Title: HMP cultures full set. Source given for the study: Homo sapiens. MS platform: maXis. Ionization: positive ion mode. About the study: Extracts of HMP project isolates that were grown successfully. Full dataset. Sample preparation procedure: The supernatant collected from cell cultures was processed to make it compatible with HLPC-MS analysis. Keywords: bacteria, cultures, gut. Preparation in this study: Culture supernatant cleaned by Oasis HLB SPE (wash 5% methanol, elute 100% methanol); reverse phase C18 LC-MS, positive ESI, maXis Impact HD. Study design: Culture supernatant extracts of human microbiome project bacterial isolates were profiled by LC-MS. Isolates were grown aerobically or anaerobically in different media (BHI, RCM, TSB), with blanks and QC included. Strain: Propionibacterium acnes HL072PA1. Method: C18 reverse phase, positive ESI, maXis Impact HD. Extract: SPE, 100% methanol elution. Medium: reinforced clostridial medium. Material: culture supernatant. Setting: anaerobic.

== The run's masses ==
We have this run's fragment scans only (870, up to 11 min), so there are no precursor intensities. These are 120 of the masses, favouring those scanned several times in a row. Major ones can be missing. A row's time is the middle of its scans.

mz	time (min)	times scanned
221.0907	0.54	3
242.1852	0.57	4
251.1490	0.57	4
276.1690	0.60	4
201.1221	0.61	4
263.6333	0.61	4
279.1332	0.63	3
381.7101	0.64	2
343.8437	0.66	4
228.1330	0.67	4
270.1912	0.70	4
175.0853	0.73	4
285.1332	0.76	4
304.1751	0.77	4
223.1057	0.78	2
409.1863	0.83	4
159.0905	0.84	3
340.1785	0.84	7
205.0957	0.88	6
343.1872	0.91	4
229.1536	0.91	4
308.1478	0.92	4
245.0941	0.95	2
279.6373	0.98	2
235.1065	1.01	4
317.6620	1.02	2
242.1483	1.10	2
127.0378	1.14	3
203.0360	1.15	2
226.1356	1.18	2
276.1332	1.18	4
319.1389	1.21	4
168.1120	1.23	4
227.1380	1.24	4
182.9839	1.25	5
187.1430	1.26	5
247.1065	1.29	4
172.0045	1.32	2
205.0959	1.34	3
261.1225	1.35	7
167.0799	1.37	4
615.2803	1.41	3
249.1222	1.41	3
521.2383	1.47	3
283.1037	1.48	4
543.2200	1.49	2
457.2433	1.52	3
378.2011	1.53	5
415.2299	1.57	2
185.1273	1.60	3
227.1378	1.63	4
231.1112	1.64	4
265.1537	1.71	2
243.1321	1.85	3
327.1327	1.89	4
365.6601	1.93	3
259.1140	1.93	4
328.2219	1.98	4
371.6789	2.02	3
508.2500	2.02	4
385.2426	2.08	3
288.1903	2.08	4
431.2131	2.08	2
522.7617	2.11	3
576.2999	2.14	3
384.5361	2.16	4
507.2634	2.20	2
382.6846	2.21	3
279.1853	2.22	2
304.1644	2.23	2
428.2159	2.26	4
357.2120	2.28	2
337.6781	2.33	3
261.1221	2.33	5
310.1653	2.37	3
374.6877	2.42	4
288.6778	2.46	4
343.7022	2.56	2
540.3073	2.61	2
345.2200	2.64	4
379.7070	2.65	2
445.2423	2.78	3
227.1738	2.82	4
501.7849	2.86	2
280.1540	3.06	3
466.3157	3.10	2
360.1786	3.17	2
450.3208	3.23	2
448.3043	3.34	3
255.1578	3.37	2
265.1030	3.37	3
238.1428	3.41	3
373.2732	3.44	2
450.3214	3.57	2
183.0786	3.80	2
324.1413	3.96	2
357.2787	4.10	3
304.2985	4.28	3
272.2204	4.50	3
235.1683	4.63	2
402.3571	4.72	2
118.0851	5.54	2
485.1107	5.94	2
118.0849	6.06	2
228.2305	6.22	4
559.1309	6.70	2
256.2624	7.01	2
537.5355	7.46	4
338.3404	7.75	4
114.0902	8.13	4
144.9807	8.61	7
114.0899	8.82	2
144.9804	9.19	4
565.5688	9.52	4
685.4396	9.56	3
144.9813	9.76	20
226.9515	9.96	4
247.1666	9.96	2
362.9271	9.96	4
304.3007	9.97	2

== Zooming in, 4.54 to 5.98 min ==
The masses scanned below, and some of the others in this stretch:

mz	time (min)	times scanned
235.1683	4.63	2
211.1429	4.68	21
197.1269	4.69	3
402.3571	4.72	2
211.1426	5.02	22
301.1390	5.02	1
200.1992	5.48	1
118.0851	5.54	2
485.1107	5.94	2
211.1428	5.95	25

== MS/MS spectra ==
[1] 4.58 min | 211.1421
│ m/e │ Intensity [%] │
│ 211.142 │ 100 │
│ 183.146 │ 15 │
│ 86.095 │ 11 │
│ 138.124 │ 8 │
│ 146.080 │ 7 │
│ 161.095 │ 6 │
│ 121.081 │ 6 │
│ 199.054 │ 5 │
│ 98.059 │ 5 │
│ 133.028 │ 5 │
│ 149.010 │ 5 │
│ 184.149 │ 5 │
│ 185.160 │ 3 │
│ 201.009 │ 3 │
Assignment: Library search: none. No confident formula. Precursor loses CO to 183.146. Low-mass fragments fit 86.095 C5H12N+.

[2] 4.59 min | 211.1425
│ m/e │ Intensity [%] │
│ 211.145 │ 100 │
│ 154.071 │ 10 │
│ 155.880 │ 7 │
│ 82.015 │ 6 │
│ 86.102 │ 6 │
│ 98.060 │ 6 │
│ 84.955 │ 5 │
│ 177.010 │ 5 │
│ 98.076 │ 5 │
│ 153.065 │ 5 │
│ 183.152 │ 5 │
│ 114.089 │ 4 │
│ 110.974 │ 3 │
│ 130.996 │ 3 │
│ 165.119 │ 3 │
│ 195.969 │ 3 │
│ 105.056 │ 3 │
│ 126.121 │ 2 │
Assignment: Ion formula C11H19N2O2+; adduct and structure open. A better scan would help confirm this.

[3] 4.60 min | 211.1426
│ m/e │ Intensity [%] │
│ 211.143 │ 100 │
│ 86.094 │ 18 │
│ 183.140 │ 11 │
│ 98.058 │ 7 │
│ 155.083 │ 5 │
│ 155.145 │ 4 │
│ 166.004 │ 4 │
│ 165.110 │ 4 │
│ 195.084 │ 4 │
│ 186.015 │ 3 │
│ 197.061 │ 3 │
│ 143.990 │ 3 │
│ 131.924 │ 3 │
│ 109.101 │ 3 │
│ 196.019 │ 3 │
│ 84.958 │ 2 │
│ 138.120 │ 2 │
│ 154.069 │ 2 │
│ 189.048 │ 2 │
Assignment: Ion formula C11H19N2O2+; adduct and structure open. A better scan would help confirm this.

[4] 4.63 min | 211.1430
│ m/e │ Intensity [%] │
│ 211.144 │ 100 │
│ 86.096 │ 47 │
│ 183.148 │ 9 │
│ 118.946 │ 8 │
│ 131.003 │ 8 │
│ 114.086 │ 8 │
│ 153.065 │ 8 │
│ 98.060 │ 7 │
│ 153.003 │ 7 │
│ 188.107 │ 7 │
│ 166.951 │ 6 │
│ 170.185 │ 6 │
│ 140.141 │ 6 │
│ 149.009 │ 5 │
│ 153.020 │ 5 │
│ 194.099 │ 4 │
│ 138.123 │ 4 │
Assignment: Tentative composition C11H19N2O2+. Estimated probability 0.88.
Peak assignments:
m/z 86.096 C5H12N+ loss of C6H7NO2
m/z 98.060 C5H8NO+ loss of C6H11NO
m/z 153.065 C7H9N2O2+ loss of C4H10
m/z 183.148 C10H19N2O+ loss of CO
m/z 211.144 C11H19N2O2+ precursor
Chance of each structure for C11H18N2O2 [M+H]+:
Cyclo(proline-leucine), CC(C)CC1NC(=O)C2CCCN2C1=O 10%
CCCCC1NC(=O)C2CCCN2C1=O 6%
other 84%

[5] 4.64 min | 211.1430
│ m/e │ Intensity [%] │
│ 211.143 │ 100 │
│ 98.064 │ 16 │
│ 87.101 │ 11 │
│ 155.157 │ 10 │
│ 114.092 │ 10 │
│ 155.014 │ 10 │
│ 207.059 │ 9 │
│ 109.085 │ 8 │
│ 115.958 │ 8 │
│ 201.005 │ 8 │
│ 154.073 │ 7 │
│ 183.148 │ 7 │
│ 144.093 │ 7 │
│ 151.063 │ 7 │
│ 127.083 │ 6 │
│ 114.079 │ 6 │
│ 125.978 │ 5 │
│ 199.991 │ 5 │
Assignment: Tentative composition C11H19N2O2+.

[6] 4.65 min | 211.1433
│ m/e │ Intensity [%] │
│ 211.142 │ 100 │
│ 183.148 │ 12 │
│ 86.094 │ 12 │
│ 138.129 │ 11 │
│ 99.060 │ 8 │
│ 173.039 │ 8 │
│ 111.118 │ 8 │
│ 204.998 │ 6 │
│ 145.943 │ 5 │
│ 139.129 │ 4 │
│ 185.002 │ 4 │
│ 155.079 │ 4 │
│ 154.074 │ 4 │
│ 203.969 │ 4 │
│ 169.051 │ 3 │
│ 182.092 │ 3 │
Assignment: Likely formula C11H18N2O2 ([M+H]+, ion C11H19N2O2+).

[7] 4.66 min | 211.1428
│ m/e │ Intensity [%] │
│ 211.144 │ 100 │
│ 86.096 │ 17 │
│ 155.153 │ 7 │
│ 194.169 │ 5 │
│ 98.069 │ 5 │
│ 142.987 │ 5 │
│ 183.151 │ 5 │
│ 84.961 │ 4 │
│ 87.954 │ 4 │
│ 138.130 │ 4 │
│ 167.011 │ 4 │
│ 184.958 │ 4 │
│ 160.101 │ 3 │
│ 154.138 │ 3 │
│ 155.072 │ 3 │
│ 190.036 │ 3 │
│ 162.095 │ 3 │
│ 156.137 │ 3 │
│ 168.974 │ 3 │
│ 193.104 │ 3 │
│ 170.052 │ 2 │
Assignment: Ion formula C11H19N2O2+; adduct and structure open. A better scan would help confirm this.

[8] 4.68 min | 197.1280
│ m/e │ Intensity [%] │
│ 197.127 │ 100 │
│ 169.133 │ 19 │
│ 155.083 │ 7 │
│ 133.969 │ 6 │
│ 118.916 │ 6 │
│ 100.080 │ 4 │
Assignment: Likely formula C10H16N2O2 ([M+H]+, ion C10H17N2O2+).

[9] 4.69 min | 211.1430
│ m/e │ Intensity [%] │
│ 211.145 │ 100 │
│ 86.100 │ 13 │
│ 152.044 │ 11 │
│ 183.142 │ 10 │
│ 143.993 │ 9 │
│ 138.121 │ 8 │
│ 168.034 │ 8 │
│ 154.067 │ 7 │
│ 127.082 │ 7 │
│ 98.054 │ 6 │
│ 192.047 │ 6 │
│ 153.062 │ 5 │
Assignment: Ion formula C11H19N2O2+; adduct and structure open. A better scan would help confirm this.

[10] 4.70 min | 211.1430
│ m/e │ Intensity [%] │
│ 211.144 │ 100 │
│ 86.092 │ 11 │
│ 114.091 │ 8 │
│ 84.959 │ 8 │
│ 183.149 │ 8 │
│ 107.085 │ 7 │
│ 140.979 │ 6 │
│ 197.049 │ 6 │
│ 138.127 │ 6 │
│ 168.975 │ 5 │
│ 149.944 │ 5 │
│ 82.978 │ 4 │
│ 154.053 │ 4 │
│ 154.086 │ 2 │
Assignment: Tentative composition C11H19N2O2+.

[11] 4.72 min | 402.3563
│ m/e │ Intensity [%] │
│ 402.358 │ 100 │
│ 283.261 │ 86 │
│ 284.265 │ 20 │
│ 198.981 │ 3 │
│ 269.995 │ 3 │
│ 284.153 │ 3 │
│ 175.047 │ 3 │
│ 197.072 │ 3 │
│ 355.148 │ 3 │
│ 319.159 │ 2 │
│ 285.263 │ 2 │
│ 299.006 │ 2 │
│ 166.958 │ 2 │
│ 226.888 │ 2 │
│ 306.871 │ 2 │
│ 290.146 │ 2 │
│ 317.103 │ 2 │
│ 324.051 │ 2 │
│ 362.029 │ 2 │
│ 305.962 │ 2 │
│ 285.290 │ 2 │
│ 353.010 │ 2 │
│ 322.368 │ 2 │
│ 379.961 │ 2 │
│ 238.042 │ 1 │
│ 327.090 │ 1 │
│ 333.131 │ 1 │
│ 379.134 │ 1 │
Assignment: Tentative composition C23H48NO4+. A better scan would help confirm this. Estimated probability 0.75.
Peak assignments:
m/z 283.261 C18H35O2+ loss of C5H13NO2
m/z 402.358 C23H48NO4+ precursor

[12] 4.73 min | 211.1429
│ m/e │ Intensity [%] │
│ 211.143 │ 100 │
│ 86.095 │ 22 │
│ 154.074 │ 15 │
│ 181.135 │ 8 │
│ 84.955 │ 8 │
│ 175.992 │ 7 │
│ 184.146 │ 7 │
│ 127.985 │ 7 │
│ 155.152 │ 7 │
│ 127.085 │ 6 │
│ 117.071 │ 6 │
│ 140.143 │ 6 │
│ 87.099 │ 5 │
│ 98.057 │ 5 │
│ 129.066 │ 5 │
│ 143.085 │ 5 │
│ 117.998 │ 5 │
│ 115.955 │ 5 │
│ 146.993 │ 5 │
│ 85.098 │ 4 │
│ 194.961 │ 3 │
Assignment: Ion formula C11H19N2O2+; adduct and structure open. A better scan would help confirm this.

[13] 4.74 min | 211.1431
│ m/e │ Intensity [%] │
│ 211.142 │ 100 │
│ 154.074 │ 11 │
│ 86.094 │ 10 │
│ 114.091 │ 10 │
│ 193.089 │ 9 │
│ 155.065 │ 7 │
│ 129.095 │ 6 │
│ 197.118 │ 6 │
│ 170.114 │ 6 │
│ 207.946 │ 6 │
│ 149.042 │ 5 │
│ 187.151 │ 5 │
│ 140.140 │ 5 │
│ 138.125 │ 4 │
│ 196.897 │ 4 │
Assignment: Tentative composition C11H19N2O2+.

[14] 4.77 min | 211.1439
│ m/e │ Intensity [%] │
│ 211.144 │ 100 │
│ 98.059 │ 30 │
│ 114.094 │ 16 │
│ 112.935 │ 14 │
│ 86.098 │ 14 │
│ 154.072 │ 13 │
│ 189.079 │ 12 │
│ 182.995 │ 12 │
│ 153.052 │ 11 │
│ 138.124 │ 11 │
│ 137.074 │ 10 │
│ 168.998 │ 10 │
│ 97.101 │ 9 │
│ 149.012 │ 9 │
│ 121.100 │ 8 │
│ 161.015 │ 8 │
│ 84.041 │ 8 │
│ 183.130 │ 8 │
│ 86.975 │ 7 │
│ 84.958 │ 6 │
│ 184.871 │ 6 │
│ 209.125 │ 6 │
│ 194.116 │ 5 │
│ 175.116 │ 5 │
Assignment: Likely formula C11H18N2O2 ([M+H]+, ion C11H19N2O2+).

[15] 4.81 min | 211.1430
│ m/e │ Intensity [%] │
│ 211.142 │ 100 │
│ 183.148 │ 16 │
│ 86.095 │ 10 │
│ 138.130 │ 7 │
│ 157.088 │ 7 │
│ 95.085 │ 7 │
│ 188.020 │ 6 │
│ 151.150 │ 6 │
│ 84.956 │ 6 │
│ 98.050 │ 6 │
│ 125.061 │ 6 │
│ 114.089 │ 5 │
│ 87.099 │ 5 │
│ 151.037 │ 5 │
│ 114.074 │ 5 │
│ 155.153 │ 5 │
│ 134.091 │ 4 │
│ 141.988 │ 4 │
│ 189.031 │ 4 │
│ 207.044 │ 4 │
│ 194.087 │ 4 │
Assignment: Tentative composition C11H19N2O2+.

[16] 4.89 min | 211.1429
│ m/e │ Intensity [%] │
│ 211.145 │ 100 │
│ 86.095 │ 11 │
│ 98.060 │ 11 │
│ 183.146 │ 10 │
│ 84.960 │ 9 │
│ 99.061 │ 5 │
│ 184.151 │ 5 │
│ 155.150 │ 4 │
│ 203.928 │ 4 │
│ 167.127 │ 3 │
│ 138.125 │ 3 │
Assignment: Tentatively Cyclo(proline-leucine), CC(C)CC1NC(=O)C2CCCN2C1=O or a related isomer (C11H18N2O2, [M+H]+).

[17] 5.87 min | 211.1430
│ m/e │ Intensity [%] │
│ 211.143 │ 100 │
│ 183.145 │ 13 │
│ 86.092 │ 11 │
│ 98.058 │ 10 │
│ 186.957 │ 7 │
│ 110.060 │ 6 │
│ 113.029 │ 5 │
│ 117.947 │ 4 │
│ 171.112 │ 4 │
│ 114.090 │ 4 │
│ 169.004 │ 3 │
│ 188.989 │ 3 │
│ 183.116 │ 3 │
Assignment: Tentative composition C11H19N2O2+.

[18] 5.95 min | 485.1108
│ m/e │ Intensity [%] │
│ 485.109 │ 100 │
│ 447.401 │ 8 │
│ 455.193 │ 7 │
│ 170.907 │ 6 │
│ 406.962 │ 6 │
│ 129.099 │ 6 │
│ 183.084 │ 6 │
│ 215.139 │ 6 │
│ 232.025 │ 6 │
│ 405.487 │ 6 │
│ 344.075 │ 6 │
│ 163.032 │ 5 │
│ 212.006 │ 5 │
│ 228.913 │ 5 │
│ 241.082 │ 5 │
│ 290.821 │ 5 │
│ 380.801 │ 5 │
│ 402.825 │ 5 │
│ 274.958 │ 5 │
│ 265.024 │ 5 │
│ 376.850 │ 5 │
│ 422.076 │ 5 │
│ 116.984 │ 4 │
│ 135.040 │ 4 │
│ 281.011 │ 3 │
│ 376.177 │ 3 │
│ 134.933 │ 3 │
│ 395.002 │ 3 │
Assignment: Tentative composition C23H21F3N2NaO3S+. This ion alone may not settle the call.

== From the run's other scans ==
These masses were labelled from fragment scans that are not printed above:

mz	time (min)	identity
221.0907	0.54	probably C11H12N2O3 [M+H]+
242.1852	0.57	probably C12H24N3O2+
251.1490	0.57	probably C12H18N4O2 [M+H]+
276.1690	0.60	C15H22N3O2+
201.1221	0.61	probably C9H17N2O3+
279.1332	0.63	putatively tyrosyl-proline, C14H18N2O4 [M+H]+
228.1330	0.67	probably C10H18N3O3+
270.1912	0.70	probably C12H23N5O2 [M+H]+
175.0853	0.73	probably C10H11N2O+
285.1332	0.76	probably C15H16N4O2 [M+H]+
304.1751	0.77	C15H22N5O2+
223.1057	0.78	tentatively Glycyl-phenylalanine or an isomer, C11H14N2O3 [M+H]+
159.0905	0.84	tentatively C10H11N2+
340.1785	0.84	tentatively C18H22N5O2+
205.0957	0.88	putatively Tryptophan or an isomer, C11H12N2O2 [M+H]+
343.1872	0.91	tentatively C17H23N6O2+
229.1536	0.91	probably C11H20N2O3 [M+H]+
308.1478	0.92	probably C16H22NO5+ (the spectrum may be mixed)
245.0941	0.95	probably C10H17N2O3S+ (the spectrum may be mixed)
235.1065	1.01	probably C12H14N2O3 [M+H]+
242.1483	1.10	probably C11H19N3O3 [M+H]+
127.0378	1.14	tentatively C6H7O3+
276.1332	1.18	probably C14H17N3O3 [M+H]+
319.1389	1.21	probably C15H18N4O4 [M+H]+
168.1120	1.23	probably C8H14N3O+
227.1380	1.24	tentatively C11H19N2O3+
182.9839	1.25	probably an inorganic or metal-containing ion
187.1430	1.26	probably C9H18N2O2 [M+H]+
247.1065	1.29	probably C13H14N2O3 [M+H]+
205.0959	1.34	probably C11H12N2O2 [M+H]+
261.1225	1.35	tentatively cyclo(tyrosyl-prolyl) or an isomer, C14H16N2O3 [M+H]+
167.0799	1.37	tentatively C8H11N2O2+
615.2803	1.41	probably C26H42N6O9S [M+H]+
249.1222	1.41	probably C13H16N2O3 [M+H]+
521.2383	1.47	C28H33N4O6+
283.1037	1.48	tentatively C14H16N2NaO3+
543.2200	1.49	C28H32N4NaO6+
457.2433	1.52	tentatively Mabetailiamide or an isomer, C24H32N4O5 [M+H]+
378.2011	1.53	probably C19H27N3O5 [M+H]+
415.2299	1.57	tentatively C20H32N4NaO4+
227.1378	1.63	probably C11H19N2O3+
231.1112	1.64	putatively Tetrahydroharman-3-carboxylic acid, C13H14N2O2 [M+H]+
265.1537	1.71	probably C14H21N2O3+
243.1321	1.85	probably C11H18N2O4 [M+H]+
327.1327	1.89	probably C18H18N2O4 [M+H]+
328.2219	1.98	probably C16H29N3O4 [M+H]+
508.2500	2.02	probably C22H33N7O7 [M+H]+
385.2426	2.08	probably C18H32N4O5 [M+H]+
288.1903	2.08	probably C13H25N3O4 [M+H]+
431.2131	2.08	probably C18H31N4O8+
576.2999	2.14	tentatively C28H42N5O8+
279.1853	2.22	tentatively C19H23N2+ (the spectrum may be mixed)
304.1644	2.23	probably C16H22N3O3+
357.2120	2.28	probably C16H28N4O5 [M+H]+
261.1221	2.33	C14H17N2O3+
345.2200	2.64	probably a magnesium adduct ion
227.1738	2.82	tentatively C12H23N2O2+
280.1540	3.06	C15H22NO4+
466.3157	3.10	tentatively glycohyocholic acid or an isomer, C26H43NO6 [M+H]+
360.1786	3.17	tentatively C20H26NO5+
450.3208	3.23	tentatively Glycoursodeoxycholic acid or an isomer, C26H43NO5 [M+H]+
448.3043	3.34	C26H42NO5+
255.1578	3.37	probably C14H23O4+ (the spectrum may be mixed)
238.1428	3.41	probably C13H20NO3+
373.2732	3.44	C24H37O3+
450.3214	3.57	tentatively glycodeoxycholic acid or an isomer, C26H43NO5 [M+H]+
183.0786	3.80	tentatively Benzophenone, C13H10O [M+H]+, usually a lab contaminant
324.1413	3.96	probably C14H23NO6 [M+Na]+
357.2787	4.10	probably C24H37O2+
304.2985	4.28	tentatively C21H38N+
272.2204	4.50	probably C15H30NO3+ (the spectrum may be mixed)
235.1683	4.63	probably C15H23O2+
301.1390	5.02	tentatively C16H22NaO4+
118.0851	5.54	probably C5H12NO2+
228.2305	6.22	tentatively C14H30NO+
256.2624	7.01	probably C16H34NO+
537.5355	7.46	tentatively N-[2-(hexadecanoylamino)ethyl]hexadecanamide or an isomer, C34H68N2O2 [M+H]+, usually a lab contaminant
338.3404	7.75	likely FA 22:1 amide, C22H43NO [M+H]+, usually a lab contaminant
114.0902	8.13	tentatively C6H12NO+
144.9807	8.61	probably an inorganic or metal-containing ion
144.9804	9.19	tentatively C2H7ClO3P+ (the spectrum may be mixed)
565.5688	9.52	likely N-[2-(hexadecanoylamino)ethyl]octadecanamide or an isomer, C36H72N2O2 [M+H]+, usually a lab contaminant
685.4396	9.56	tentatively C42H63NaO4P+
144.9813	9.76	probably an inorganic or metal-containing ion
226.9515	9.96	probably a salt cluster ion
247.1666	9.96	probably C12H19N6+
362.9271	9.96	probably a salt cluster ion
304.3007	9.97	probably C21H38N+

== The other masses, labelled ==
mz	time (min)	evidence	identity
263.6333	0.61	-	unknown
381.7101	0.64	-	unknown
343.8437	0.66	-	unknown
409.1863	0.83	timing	probably [2M+H]+ of the molecule that gives 205.0957 (putatively Tryptophan or an isomer)
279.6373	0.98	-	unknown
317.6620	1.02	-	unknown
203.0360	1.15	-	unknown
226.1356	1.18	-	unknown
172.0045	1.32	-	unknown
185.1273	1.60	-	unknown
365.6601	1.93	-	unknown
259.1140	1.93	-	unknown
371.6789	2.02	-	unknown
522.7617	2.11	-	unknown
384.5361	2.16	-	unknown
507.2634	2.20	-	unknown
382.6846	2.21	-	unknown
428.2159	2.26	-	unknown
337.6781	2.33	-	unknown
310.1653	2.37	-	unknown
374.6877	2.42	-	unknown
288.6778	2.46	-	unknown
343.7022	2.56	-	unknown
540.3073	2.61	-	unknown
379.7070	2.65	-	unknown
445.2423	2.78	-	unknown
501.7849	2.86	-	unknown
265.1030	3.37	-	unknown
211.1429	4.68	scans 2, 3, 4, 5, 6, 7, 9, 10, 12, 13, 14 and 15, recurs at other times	probably C11H18N2O2 [M+H]+ (perhaps background, or a peak's tail)
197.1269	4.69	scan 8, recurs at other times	probably C10H16N2O2 [M+H]+ (perhaps background, or a peak's tail)
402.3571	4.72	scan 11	tentatively C23H48NO4+
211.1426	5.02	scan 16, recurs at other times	tentatively Cyclo(proline-leucine) or an isomer, C11H18N2O2 [M+H]+ (perhaps background, or a peak's tail)
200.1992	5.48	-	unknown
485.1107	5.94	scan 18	tentatively C23H21F3N2NaO3S+
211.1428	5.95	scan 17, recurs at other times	tentatively C11H19N2O2+ (perhaps background, or a peak's tail)
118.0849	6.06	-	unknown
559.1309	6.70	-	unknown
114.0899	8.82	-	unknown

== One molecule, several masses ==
- At 0.88 min, 2 masses probably come from one molecule, putatively Tryptophan or an isomer (C11H12N2O2): 205.0957 [M+H]+ and 409.1863 [2M+H]+.